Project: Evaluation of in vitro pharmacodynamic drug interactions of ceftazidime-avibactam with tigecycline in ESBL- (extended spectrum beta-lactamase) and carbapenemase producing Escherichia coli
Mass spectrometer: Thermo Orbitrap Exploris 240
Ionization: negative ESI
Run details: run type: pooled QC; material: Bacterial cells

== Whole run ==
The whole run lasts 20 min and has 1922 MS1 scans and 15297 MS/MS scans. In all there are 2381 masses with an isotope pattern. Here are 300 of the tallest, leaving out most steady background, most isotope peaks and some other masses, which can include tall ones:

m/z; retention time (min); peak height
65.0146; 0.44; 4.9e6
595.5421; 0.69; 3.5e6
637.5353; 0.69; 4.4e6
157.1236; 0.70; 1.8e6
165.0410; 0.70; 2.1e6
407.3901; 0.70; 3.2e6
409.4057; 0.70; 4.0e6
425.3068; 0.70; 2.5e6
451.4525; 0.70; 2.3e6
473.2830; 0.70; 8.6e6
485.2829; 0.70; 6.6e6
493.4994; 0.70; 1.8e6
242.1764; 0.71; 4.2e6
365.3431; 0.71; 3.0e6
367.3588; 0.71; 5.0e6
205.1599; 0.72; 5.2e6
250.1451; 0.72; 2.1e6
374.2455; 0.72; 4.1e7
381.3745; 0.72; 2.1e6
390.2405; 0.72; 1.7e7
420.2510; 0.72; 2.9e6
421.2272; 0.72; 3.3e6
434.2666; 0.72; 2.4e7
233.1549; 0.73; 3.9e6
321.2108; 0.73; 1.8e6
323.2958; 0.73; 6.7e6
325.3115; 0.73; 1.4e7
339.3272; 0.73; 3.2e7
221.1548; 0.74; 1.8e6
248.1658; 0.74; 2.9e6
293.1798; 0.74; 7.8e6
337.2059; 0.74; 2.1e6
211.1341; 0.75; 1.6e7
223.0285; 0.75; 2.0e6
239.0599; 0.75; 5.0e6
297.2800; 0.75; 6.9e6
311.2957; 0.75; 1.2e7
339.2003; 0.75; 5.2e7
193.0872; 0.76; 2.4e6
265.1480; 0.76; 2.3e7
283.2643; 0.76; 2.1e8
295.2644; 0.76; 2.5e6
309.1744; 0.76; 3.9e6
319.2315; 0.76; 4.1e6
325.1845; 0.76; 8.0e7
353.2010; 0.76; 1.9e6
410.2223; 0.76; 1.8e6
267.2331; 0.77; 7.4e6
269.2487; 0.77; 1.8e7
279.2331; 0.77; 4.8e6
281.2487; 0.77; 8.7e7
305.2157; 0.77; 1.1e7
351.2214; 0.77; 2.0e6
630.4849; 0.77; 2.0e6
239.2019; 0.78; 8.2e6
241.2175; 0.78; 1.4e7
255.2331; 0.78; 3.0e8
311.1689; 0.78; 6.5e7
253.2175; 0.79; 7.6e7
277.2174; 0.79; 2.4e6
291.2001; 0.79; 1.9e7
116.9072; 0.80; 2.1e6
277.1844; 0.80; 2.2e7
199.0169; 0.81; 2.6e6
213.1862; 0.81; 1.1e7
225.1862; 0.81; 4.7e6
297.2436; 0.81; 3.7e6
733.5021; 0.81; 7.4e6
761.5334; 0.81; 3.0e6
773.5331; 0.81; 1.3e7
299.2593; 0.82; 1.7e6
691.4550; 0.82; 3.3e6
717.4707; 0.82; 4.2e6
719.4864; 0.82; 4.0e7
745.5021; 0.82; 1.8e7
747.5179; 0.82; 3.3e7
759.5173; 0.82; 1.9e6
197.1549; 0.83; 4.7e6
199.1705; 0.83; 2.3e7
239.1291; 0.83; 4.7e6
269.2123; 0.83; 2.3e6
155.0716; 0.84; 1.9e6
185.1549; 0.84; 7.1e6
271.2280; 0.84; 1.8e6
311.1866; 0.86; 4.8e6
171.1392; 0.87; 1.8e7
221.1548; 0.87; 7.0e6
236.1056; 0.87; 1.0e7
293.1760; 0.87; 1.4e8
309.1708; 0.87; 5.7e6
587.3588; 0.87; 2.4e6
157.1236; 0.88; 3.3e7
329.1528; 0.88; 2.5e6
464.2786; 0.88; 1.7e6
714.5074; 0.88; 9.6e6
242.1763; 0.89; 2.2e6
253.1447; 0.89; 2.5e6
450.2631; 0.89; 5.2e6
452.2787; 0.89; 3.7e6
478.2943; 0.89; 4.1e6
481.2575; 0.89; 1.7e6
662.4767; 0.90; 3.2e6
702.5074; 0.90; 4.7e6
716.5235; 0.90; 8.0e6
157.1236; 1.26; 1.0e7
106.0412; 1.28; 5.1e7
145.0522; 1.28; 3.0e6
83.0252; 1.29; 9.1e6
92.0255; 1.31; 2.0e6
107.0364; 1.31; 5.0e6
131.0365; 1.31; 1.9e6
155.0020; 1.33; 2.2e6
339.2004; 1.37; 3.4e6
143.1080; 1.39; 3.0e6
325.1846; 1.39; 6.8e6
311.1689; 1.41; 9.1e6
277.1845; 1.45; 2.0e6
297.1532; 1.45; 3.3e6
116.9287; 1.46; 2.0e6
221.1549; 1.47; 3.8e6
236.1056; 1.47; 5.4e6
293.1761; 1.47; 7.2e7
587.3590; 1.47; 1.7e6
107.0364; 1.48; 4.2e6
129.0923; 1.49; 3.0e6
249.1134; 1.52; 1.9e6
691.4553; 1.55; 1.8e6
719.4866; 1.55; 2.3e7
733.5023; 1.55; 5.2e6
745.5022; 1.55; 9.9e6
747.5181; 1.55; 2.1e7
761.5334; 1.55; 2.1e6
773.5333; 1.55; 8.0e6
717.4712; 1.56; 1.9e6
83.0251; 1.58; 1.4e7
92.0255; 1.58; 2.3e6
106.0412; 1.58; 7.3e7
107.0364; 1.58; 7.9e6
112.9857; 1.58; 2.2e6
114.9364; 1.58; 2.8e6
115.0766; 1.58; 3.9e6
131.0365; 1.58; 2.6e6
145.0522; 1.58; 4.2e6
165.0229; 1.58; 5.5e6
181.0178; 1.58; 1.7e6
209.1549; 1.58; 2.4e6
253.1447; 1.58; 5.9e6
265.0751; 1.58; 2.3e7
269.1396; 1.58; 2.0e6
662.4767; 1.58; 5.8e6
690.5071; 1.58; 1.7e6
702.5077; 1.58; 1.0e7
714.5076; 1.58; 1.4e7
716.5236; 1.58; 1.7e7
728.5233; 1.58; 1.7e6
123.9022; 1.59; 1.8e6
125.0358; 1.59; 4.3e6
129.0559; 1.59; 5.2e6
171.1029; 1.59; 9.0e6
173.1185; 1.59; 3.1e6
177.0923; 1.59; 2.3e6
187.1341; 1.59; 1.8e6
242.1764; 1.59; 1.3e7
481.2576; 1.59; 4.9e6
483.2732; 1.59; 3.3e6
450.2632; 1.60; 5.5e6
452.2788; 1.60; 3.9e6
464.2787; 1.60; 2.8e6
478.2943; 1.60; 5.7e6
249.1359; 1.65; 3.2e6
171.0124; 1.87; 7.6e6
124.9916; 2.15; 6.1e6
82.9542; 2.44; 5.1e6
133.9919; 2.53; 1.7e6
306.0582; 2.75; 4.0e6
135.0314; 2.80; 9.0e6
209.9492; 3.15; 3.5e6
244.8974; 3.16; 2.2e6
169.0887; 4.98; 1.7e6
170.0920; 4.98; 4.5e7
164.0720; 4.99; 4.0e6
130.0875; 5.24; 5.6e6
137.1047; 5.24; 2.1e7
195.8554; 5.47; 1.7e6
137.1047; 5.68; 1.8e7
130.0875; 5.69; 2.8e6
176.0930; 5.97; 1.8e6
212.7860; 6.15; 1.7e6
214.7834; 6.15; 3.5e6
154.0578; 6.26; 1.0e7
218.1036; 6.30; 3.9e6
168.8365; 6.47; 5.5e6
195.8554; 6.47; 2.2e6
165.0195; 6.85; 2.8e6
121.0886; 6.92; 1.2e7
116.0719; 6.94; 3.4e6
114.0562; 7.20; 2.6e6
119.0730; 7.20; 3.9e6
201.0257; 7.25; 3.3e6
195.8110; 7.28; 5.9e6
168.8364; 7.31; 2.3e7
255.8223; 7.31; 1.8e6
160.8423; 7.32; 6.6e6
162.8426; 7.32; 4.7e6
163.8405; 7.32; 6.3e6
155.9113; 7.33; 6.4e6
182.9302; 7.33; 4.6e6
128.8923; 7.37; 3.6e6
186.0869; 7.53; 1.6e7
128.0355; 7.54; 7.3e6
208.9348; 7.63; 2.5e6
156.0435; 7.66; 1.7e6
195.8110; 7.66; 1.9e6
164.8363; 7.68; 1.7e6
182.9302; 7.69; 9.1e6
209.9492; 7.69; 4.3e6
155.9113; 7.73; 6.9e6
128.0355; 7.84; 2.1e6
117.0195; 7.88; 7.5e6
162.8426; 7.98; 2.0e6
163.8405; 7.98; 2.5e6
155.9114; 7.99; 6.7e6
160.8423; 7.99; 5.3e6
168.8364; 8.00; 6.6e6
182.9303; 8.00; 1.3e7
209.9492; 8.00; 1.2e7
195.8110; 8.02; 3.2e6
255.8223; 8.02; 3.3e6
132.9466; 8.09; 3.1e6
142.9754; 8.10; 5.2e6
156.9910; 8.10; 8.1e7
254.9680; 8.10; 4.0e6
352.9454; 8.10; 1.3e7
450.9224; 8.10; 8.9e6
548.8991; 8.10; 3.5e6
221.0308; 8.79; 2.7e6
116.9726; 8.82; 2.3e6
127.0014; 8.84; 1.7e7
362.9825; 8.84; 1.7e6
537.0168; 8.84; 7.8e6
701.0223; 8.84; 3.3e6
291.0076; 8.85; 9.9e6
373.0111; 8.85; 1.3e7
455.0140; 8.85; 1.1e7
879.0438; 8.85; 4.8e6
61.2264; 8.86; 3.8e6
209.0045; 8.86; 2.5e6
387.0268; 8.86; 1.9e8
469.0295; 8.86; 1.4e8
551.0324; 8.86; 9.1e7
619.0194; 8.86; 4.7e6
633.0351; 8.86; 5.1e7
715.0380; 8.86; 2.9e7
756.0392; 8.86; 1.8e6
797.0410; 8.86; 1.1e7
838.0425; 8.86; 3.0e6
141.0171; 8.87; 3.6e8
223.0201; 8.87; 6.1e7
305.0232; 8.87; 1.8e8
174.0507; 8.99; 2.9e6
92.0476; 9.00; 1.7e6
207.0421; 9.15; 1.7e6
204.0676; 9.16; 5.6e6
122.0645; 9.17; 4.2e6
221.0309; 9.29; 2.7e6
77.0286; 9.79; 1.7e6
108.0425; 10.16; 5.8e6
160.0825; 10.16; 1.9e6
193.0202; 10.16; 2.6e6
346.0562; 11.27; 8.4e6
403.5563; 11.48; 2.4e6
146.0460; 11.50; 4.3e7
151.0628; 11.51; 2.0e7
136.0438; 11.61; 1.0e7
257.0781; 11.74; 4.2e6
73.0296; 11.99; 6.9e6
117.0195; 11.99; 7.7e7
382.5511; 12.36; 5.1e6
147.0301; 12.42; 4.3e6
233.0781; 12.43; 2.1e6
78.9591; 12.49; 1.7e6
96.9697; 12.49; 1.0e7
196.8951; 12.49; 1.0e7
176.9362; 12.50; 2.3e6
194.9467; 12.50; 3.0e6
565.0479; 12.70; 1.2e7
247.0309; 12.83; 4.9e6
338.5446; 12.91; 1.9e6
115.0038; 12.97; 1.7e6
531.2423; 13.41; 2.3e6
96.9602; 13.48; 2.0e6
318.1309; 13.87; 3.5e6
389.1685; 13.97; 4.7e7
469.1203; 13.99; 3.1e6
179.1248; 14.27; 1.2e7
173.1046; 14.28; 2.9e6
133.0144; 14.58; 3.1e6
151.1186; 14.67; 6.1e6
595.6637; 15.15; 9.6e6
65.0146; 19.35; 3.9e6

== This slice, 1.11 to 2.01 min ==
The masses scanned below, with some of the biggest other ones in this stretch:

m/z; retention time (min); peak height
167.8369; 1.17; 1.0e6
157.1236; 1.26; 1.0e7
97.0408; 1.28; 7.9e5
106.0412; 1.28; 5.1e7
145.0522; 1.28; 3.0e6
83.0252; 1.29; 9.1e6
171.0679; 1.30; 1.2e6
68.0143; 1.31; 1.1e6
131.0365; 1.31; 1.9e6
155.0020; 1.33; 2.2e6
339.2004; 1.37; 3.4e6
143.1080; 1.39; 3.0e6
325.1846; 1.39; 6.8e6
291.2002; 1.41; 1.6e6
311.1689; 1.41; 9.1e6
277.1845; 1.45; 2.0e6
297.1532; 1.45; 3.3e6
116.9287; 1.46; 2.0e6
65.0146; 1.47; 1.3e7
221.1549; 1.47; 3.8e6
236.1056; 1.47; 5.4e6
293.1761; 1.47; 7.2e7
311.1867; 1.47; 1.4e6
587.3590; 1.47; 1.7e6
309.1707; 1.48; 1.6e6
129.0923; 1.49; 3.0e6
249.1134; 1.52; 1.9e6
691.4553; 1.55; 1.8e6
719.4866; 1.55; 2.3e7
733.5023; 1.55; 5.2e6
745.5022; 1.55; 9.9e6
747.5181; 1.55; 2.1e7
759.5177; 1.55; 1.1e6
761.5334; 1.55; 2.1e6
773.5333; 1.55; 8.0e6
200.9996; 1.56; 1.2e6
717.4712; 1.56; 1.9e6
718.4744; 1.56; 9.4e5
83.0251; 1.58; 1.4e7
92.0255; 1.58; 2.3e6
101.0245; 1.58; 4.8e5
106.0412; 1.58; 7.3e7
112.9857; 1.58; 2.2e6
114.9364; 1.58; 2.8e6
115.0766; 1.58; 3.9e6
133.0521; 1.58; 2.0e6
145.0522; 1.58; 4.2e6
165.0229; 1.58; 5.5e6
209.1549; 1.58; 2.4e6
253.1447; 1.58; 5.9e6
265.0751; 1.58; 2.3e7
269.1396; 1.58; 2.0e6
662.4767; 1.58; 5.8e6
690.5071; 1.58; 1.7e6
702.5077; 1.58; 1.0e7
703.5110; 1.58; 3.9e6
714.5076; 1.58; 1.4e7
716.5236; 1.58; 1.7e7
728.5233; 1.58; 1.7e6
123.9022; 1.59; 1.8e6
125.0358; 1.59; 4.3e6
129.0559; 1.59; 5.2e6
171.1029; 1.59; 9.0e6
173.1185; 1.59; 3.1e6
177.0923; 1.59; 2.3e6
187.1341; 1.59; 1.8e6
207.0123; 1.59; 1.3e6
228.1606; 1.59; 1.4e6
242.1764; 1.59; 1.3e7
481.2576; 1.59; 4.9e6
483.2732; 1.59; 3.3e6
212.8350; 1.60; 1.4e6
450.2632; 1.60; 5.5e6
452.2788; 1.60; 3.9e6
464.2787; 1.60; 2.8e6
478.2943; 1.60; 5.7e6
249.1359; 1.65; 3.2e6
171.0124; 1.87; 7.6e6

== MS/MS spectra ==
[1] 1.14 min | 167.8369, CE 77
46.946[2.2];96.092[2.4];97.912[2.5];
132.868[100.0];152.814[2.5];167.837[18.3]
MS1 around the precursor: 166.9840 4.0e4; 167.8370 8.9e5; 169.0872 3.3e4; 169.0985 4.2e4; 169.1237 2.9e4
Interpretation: Reads as inorganic or metal-containing ion. Confidence 0.65.

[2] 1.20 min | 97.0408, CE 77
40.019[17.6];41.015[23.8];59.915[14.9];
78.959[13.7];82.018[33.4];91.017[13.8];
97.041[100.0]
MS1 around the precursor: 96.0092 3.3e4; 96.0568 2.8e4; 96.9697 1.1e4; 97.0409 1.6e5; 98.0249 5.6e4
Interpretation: Tentative composition C4H5N2O-. Confidence 0.89.
Assigned peaks: m/z 97.041 C4H5N2O- precursor | m/z 82.018 C3H2N2O-• | m/z 40.019 C2H2N- loss of C2H3NO
Candidates for C4H6N2O [M-H]-, with the chance of each: 2-methyl-1H-pyrazol-3-one, Cn1[nH]ccc1=O 10% | 1-methylimidazol-4-ol, Cn1cnc(O)c1 6% | 3-methyl-1H-imidazol-2-one, Cn1cc[nH]c1=O 5% | none of these 79%

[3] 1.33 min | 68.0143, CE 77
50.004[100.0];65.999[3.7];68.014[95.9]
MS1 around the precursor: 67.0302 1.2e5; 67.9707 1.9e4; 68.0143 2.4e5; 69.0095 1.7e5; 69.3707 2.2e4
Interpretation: Ion C3H2NO-, likely [M-H]- of C3H3NO; structure open. This scan alone may not settle the call. Confidence 0.90.
Assigned peaks: m/z 68.014 C3H2NO- precursor | m/z 50.004 C3N- loss of H2O
Candidates for C3H3NO [M-H]-, with the chance of each: Propiolamide, C#CC(N)=O 9% | 3-oxopropanenitrile, N#CCC=O 7% | 2-aminocycloprop-2-en-1-one, Nc1cc1=O 6% | Acetyl cyanide, CC(=O)C#N 5% | none of these 73%

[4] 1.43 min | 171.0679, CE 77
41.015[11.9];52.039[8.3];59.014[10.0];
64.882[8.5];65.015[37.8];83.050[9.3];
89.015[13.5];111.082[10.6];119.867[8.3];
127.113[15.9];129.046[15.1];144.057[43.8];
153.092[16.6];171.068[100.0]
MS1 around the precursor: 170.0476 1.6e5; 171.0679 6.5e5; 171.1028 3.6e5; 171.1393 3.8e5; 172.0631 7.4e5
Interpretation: Ion C9H7N4-, likely [M-H]- of C9H8N4; structure open. This scan alone may not settle the call. Confidence 0.77. The spectrum may be mixed.
Assigned peaks: m/z 171.068 C9H7N4- precursor | m/z 144.057 C8H6N3- loss of HCN | m/z 129.046 C8H5N2- loss of CH2N2 | m/z 65.015 C3HN2-

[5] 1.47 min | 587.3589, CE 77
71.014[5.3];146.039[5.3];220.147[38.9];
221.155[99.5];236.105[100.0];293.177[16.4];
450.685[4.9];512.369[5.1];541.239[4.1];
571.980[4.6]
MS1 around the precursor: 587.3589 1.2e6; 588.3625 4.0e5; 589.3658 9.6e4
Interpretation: Tentative composition C34H51O8-. Confidence 0.64.
Assigned peaks: m/z 293.177 C17H25O4- | m/z 236.105 C13H16O4-• | m/z 221.155 C14H21O2- | m/z 220.147 C14H20O2-• | m/z 71.014 C3H3O2-

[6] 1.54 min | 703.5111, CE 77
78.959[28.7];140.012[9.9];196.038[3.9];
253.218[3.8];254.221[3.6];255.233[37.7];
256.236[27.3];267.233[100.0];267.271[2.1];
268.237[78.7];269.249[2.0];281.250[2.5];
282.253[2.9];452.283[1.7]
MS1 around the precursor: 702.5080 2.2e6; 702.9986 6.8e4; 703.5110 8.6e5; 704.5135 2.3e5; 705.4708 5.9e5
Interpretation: Probably PE 33:1, C38H74NO8P, as [M-H]-. What was isolated is the M+1 isotope of that ion. Confidence 0.87.

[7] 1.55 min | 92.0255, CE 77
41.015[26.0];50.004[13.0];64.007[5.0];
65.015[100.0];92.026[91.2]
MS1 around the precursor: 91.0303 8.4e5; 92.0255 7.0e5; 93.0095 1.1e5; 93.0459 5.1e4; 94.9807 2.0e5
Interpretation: Ion C4H2N3-, likely [M-H]- of C4H3N3; structure open. Confidence 0.99.
Assigned peaks: m/z 92.026 C4H2N3- precursor | m/z 65.015 C3HN2- loss of HCN | m/z 50.004 C3N- loss of CH2N2

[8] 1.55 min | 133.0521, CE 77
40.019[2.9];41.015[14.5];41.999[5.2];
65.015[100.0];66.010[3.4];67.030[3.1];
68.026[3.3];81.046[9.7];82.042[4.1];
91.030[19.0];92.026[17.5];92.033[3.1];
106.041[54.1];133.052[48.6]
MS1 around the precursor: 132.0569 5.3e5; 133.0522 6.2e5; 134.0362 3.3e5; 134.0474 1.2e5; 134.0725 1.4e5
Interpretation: Composition C6H5N4-; not identified further. Confidence 1.00.
Assigned peaks: m/z 133.052 C6H5N4- precursor | m/z 106.041 C5H4N3- loss of HCN | m/z 92.026 C4H2N3- loss of C2H3N | m/z 91.030 C5H3N2- loss of CH2N2 | m/z 65.015 C3HN2- loss of C3H4N2

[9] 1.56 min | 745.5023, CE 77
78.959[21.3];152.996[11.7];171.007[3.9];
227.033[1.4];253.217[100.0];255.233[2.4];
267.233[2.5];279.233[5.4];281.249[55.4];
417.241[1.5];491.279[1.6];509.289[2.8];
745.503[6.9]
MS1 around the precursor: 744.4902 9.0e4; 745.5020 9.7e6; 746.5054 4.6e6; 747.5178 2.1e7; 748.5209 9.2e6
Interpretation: phosphatidylglycerol (or its isomer BMP); PG 16:1_18:1; C40H75O10P; [M-H]-. Chain lengths come from the fragments; sn-positions and double-bond positions are open.
Assigned peaks: m/z 745.503 C40H74O10P- precursor | m/z 281.249 C18H33O2- | m/z 279.233 C18H31O2- | m/z 253.217 C16H29O2- | m/z 152.996 C3H6O5P- | m/z 78.959 O3P-

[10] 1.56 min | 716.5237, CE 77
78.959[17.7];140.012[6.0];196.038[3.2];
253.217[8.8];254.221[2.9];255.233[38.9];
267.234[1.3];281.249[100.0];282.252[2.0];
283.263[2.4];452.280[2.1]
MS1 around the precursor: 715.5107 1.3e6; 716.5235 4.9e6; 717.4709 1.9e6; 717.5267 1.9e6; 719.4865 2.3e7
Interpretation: Level 3: PE 16:0_18:1 | C39H76NO8P | [M-H]-. Chain lengths come from the fragments; sn-positions and double-bond positions are open.
Assigned peaks: m/z 281.249 C18H33O2- | m/z 255.233 C16H31O2- | m/z 253.217 C16H29O2- | m/z 140.012 C2H7NO4P- | m/z 78.959 O3P-

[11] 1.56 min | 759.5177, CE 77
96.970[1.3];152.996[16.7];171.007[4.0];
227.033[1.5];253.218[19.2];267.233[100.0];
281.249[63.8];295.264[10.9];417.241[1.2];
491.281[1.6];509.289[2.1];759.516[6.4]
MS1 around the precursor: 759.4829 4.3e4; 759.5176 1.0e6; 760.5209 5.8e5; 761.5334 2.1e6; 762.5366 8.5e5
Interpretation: Fragments are those of a phosphatidylglycerol (or its isomer BMP). Mass fits PG 17:1_18:1, C41H77O10P, as [M-H]-.
Assigned peaks: m/z 759.516 C41H76O10P- precursor | m/z 295.264 C19H35O2- | m/z 281.249 C18H33O2- | m/z 267.233 C17H31O2- | m/z 253.218 C16H29O2- | m/z 171.007 C3H8O6P- | m/z 152.996 C3H6O5P-

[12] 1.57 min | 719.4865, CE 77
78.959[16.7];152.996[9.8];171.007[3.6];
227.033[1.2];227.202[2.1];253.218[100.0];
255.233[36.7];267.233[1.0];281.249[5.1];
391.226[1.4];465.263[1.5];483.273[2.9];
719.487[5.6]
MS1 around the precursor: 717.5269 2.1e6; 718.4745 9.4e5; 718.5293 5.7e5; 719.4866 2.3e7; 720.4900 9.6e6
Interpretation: The fragments point to phosphatidylglycerol (or its isomer BMP): PG 16:0_16:1, C38H73O10P, [M-H]-.
Assigned peaks: m/z 719.487 C38H72O10P- precursor | m/z 281.249 C18H33O2- | m/z 255.233 C16H31O2- | m/z 253.218 C16H29O2- | m/z 152.996 C3H6O5P- | m/z 78.959 O3P-

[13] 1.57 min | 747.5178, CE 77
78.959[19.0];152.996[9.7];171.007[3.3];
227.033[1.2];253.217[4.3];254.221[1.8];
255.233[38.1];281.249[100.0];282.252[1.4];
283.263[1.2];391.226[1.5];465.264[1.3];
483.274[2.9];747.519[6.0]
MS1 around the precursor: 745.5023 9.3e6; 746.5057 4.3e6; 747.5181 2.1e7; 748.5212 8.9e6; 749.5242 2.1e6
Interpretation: Fragments are those of a phosphatidylglycerol (or its isomer BMP). Mass fits PG 16:0_18:1, C40H77O10P, as [M-H]-.
Assigned peaks: m/z 747.519 C40H76O10P- precursor | m/z 281.249 C18H33O2- | m/z 255.233 C16H31O2- | m/z 253.217 C16H29O2- | m/z 152.996 C3H6O5P- | m/z 78.959 O3P-

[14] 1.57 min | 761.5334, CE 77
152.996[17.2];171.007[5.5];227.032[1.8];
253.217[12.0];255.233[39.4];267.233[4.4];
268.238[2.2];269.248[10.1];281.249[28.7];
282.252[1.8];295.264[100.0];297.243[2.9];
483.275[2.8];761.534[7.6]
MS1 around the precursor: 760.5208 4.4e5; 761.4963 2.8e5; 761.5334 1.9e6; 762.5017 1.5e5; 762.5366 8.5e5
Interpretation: phosphatidylglycerol (or its isomer BMP); PG 16:0_19:1; C41H79O10P; [M-H]-.
Assigned peaks: m/z 761.534 C41H78O10P- precursor | m/z 295.264 C19H35O2- | m/z 281.249 C18H33O2- | m/z 269.248 C17H33O2- | m/z 267.233 C17H31O2- | m/z 255.233 C16H31O2- | m/z 253.217 C16H29O2- | m/z 171.007 C3H8O6P- | m/z 152.996 C3H6O5P-

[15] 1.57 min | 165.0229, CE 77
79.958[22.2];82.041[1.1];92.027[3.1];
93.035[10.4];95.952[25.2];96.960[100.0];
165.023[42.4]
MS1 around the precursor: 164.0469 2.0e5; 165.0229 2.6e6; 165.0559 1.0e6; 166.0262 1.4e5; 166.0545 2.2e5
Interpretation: Composition C5H9O4S-; not identified further. Confidence 1.00.
Assigned peaks: m/z 165.023 C5H9O4S- precursor | m/z 96.960 HO4S- loss of C5H8

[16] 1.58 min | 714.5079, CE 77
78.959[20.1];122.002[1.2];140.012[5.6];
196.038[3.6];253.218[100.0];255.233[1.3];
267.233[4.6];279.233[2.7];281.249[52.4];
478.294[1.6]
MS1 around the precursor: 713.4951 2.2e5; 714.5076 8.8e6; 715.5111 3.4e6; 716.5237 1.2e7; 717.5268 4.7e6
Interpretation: Lipid: PE 16:1_18:1 (C39H74NO8P, [M-H]-).
Assigned peaks: m/z 281.249 C18H33O2- | m/z 267.233 C17H31O2- | m/z 253.218 C16H29O2- | m/z 140.012 C2H7NO4P- | m/z 78.959 O3P-

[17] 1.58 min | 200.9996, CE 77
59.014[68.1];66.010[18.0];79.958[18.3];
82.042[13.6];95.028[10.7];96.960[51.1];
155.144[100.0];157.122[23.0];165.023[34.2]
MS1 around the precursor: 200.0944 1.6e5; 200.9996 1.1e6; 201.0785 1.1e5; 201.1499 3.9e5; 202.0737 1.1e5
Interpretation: Ion C5H10ClO4S-, likely [M+Cl]- of C5H10O4S; structure open. Confidence 0.88. Class: Organic sulfuric acids and derivatives. This ion alone may not settle the call.
Assigned peaks: m/z 165.023 C5H9O4S- loss of HCl | m/z 96.960 HO4S- | m/z 59.014 C2H3O2-

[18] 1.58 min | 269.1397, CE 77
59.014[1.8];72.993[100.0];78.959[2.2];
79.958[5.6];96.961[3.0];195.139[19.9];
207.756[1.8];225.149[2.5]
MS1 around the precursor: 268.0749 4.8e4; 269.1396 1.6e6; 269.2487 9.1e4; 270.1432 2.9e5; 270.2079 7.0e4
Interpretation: [M-H]- of C14H22O5; best candidate, uncertain: O=C(O)C(O)C(C(=O)O)C12CCCCC1CCCC2. Confidence 0.51.
Assigned peaks: m/z 195.139 C12H19O2- loss of C2H2O3 | m/z 72.993 C2HO3-
Candidates for C14H22O5 [M-H]-, with the chance of each: O=C(O)C(O)C(C(=O)O)C12CCCCC1CCCC2 51% | O=C(O)C(O)C(C(=O)O)C1CCCC2CCCCC21 5% | none of these 44%

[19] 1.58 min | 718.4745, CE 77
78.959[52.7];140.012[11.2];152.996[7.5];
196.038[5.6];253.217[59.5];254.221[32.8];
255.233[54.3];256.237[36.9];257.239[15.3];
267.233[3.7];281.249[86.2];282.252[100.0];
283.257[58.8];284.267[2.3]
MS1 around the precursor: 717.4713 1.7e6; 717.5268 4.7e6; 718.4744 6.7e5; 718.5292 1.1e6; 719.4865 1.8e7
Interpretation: Composition C38H70O10P-; not identified further. What was isolated is the M+1 isotope of that ion. Confidence 0.98. The spectrum may be mixed.

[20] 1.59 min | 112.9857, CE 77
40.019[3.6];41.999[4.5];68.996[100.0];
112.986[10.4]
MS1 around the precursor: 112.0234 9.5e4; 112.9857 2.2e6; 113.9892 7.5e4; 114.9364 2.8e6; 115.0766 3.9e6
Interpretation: [M-H]- of C2HF3O2; a weak lead is Trifluoroacetic acid, O=C(O)C(F)(F)F or something close to it. Confidence 0.52.
Assigned peaks: m/z 112.986 C2F3O2- precursor | m/z 68.996 CF3- loss of CO2
Candidates for C2HF3O2 [M-H]-, with the chance of each: Trifluoroacetic acid, O=C(O)C(F)(F)F 49% | none of these 51%

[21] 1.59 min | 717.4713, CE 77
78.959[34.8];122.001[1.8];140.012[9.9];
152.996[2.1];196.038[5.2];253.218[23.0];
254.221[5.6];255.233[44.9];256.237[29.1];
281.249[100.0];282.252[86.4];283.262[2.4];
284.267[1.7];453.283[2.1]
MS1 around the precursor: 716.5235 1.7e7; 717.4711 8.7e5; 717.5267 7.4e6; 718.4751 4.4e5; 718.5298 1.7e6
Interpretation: Composition C38H70O10P-; not identified further. Confidence 1.00.
Assigned peaks: m/z 281.249 C18H33O2- | m/z 255.233 C16H31O2- | m/z 253.218 C16H29O2- | m/z 78.959 O3P-

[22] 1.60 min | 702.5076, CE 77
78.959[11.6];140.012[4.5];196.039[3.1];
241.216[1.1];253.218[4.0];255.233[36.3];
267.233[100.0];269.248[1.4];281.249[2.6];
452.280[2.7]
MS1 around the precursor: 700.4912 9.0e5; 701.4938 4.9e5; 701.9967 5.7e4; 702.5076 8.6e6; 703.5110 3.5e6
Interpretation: Lipid: PE 16:0_17:1 (C38H74NO8P, [M-H]-). Double-bond positions are not determined.
Assigned peaks: m/z 267.233 C17H31O2- | m/z 255.233 C16H31O2- | m/z 253.218 C16H29O2- | m/z 140.012 C2H7NO4P- | m/z 78.959 O3P-

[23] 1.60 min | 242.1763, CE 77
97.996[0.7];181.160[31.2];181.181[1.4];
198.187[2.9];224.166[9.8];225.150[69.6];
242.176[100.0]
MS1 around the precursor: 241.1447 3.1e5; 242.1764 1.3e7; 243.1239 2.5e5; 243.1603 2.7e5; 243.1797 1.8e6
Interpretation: Ion C13H24NO3-, likely [M-H]- of C13H25NO3; structure open. Confidence 1.00.
Assigned peaks: m/z 242.176 C13H24NO3- precursor | m/z 225.150 C13H21O3- loss of NH3 | m/z 224.166 C13H22NO2- loss of H2O | m/z 198.187 C12H24NO- loss of CO2 | m/z 181.160 C12H21O- loss of CH3NO2
Candidates for C13H25NO3 [M-H]-, with the chance of each: 13-amino-13-oxotridecanoic acid, NC(=O)CCCCCCCCCCCC(=O)O (in silico) 17% | none of these 83%

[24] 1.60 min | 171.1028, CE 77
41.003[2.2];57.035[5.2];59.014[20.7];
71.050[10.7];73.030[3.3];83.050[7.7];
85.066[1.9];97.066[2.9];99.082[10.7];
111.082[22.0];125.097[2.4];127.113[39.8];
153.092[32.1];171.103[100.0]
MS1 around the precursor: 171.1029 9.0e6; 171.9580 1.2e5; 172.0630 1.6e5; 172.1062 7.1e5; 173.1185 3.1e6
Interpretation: Composition C9H15O3-; not identified further. Confidence 1.00.
Assigned peaks: m/z 171.103 C9H15O3- precursor | m/z 153.092 C9H13O2- loss of H2O | m/z 127.113 C8H15O- loss of CO2 | m/z 125.097 C8H13O- loss of CH2O2 | m/z 111.082 C7H11O- loss of C2H4O2 | m/z 99.082 C6H11O- loss of C3H4O2 | m/z 97.066 C6H9O- loss of C3H6O2 | m/z 85.066 C5H9O- loss of C4H6O2 | m/z 83.050 C5H7O- loss of C4H8O2 | m/z 73.030 C3H5O2- loss of C6H10O | m/z 71.050 C4H7O- | m/z 59.014 C2H3O2- | m/z 57.035 C3H5O- | m/z 41.003 C2HO-

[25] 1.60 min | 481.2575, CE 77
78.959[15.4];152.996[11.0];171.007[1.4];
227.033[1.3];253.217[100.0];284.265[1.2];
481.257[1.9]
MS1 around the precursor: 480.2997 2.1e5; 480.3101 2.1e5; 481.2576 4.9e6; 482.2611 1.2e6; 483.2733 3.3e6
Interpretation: Fragments are those of a lysophosphatidylglycerol. Mass fits LPG 16:1, C22H43O9P, as [M-H]-.
Assigned peaks: m/z 481.257 C22H42O9P- precursor | m/z 253.217 C16H29O2- | m/z 152.996 C3H6O5P- | m/z 78.959 O3P-

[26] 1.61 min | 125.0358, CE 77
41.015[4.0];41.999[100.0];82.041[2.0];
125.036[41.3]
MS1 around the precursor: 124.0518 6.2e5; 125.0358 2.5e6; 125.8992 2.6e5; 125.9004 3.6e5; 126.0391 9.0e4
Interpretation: Composition C5H5N2O2-; not identified further. Confidence 0.99.
Assigned peaks: m/z 125.036 C5H5N2O2- precursor | m/z 41.999 CNO- loss of C4H5NO
Candidates for C5H6N2O2 [M-H]-, with the chance of each: Thymine, Cc1cnc(O)nc1O 10% | none of these 90%

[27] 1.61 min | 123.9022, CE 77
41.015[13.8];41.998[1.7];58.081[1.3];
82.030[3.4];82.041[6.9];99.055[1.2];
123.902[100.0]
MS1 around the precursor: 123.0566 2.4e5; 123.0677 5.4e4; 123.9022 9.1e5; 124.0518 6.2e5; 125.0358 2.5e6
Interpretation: Unknown.

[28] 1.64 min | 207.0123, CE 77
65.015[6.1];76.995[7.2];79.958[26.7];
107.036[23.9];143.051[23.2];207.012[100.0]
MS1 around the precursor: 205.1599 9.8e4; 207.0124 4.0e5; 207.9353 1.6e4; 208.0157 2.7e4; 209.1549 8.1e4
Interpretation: Ion C10H7O3S-, likely [M-H]- of C10H8O3S; structure open. Confidence 0.95.
Assigned peaks: m/z 207.012 C10H7O3S- precursor | m/z 143.051 C10H7O- loss of O2S
Candidates for C10H8O3S [M-H]-, with the chance of each: 1-naphthalenesulfonate, O=S(=O)(O)c1cccc2ccccc12 22% | 2-Naphthalenesulfonic acid, O=S(=O)(O)c1ccc2ccccc2c1 14% | none of these 64%

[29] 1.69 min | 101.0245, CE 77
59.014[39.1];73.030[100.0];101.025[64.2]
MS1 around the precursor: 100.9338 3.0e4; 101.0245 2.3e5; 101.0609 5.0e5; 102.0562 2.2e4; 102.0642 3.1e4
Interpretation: Ion C4H5O3-, likely [M-H]- of C4H6O3; structure open. Confidence 0.99.
Assigned peaks: m/z 101.025 C4H5O3- precursor | m/z 73.030 C3H5O2- loss of CO | m/z 59.014 C2H3O2- loss of C2H2O

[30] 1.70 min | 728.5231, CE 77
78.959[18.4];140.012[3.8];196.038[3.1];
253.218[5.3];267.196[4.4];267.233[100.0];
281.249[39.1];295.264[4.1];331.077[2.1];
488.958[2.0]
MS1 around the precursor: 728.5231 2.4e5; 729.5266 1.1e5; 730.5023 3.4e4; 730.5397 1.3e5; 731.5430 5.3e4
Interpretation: Fragments are those of a phosphatidylethanolamine. Mass fits PE 17:1_18:1, C40H76NO8P, as [M-H]-. Double-bond positions are not determined.
Assigned peaks: m/z 295.264 C19H35O2- | m/z 281.249 C18H33O2- | m/z 267.233 C17H31O2- | m/z 253.218 C16H29O2- | m/z 78.959 O3P-

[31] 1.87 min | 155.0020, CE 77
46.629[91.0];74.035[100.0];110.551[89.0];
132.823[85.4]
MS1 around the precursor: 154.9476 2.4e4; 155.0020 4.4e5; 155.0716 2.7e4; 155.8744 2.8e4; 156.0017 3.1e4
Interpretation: Tentative composition C3H7O5S-. This scan alone may not settle the call. Some main peaks are unassigned, so the spectrum may be mixed.

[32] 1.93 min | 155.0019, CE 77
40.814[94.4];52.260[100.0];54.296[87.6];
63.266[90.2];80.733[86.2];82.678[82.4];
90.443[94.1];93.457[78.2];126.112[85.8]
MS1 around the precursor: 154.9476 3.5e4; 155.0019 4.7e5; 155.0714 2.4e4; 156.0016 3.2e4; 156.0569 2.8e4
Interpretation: Tentative composition C3H7O5S-. This scan alone may not settle the call. Some main peaks are unassigned, so the spectrum may be mixed.

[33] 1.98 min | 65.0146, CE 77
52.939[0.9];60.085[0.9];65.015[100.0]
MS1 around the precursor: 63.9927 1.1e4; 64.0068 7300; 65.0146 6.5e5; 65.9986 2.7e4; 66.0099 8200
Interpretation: Composition C3HN2-; not identified further. This scan alone may not settle the call.

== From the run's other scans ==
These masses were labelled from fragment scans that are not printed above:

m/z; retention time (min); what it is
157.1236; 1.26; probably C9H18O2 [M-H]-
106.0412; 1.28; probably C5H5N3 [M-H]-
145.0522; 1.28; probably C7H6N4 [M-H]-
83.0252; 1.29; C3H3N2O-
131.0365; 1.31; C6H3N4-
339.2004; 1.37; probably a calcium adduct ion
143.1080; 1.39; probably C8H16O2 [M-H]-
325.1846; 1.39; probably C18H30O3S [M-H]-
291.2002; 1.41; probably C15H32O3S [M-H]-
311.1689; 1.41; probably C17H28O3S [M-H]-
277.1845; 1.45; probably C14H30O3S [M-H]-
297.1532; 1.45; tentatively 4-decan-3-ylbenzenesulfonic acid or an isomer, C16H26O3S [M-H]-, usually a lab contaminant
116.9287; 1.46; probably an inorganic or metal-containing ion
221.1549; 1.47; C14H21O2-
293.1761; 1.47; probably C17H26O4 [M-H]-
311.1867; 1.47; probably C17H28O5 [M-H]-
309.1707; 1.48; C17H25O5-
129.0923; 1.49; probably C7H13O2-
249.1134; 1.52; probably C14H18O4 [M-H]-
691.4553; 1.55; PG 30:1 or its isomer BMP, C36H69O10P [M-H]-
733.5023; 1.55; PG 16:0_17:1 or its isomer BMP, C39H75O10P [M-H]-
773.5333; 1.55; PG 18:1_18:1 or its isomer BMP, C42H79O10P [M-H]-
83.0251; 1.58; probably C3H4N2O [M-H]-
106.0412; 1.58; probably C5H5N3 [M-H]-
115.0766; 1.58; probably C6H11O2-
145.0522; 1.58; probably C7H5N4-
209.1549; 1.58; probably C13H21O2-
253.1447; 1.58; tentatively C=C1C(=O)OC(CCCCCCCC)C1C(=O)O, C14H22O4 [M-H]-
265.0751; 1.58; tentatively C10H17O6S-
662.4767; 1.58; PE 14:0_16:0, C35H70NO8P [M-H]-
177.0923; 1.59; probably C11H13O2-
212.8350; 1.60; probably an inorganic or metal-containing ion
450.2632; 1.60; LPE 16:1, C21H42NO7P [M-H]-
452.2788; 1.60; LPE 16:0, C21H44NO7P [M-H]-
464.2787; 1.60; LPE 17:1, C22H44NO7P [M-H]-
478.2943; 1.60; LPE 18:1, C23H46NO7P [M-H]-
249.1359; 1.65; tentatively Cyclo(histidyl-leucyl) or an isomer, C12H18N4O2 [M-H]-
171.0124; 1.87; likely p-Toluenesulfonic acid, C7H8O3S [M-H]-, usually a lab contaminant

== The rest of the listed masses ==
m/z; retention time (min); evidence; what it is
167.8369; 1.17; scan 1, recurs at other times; probably an inorganic or metal-containing ion (perhaps background, or a peak's tail)
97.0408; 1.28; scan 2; tentatively C4H5N2O-
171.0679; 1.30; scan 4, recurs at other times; probably C9H8N4 [M-H]- (the spectrum may be mixed) (perhaps background, or a peak's tail)
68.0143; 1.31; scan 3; probably C3H3NO [M-H]-
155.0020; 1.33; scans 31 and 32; tentatively C3H7O5S- (the spectrum may be mixed)
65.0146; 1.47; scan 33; probably C3HN2-
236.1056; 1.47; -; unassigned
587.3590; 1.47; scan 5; tentatively C34H51O8-
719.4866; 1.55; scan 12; PG 16:0_16:1 or its isomer BMP, C38H73O10P [M-H]-
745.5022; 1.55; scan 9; PG 16:1_18:1 or its isomer BMP, C40H75O10P [M-H]-
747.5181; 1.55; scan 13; PG 16:0_18:1 or its isomer BMP, C40H77O10P [M-H]-
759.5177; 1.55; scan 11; PG 17:1_18:1 or its isomer BMP, C41H77O10P [M-H]-
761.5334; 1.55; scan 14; PG 16:0_19:1 or its isomer BMP, C41H79O10P [M-H]-
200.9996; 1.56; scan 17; probably C5H10O4S [M+Cl]-
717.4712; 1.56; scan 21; C38H70O10P-
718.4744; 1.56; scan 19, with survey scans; probably an isotope peak of 717.4712
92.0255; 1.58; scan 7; probably C4H3N3 [M-H]-
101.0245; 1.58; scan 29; probably C4H6O3 [M-H]-
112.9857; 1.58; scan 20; tentatively Trifluoroacetic acid or an isomer, C2HF3O2 [M-H]-, usually a lab contaminant
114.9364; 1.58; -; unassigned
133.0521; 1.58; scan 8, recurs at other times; C6H5N4- (perhaps background, or a peak's tail)
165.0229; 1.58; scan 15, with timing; probably [M-H]- of the molecule that gives 200.9996 (C5H10O4S)
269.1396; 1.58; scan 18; tentatively O=C(O)C(O)C(C(=O)O)C12CCCCC1CCCC2, C14H22O5 [M-H]-
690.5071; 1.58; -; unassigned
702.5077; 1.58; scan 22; PE 16:0_17:1, C38H74NO8P [M-H]-
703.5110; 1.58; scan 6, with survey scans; probably an isotope peak of 702.5077
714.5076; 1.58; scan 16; PE 16:1_18:1, C39H74NO8P [M-H]-
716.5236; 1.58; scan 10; PE 16:0_18:1, C39H76NO8P [M-H]-
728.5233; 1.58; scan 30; PE 17:1_18:1, C40H76NO8P [M-H]-
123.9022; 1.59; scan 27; unassigned
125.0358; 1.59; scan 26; C5H5N2O2-
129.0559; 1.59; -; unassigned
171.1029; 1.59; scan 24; C9H15O3-
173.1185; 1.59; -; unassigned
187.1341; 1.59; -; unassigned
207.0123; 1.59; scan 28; probably C10H8O3S [M-H]-
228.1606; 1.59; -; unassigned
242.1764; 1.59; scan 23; probably C13H25NO3 [M-H]-
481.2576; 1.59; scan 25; LPG 16:1, C22H43O9P [M-H]-
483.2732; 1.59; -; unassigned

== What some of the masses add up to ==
- At 1.56 min, 2 masses probably come from one molecule, C5H10O4S: 200.9996 [M+Cl]- and 165.0229 [M-H]-.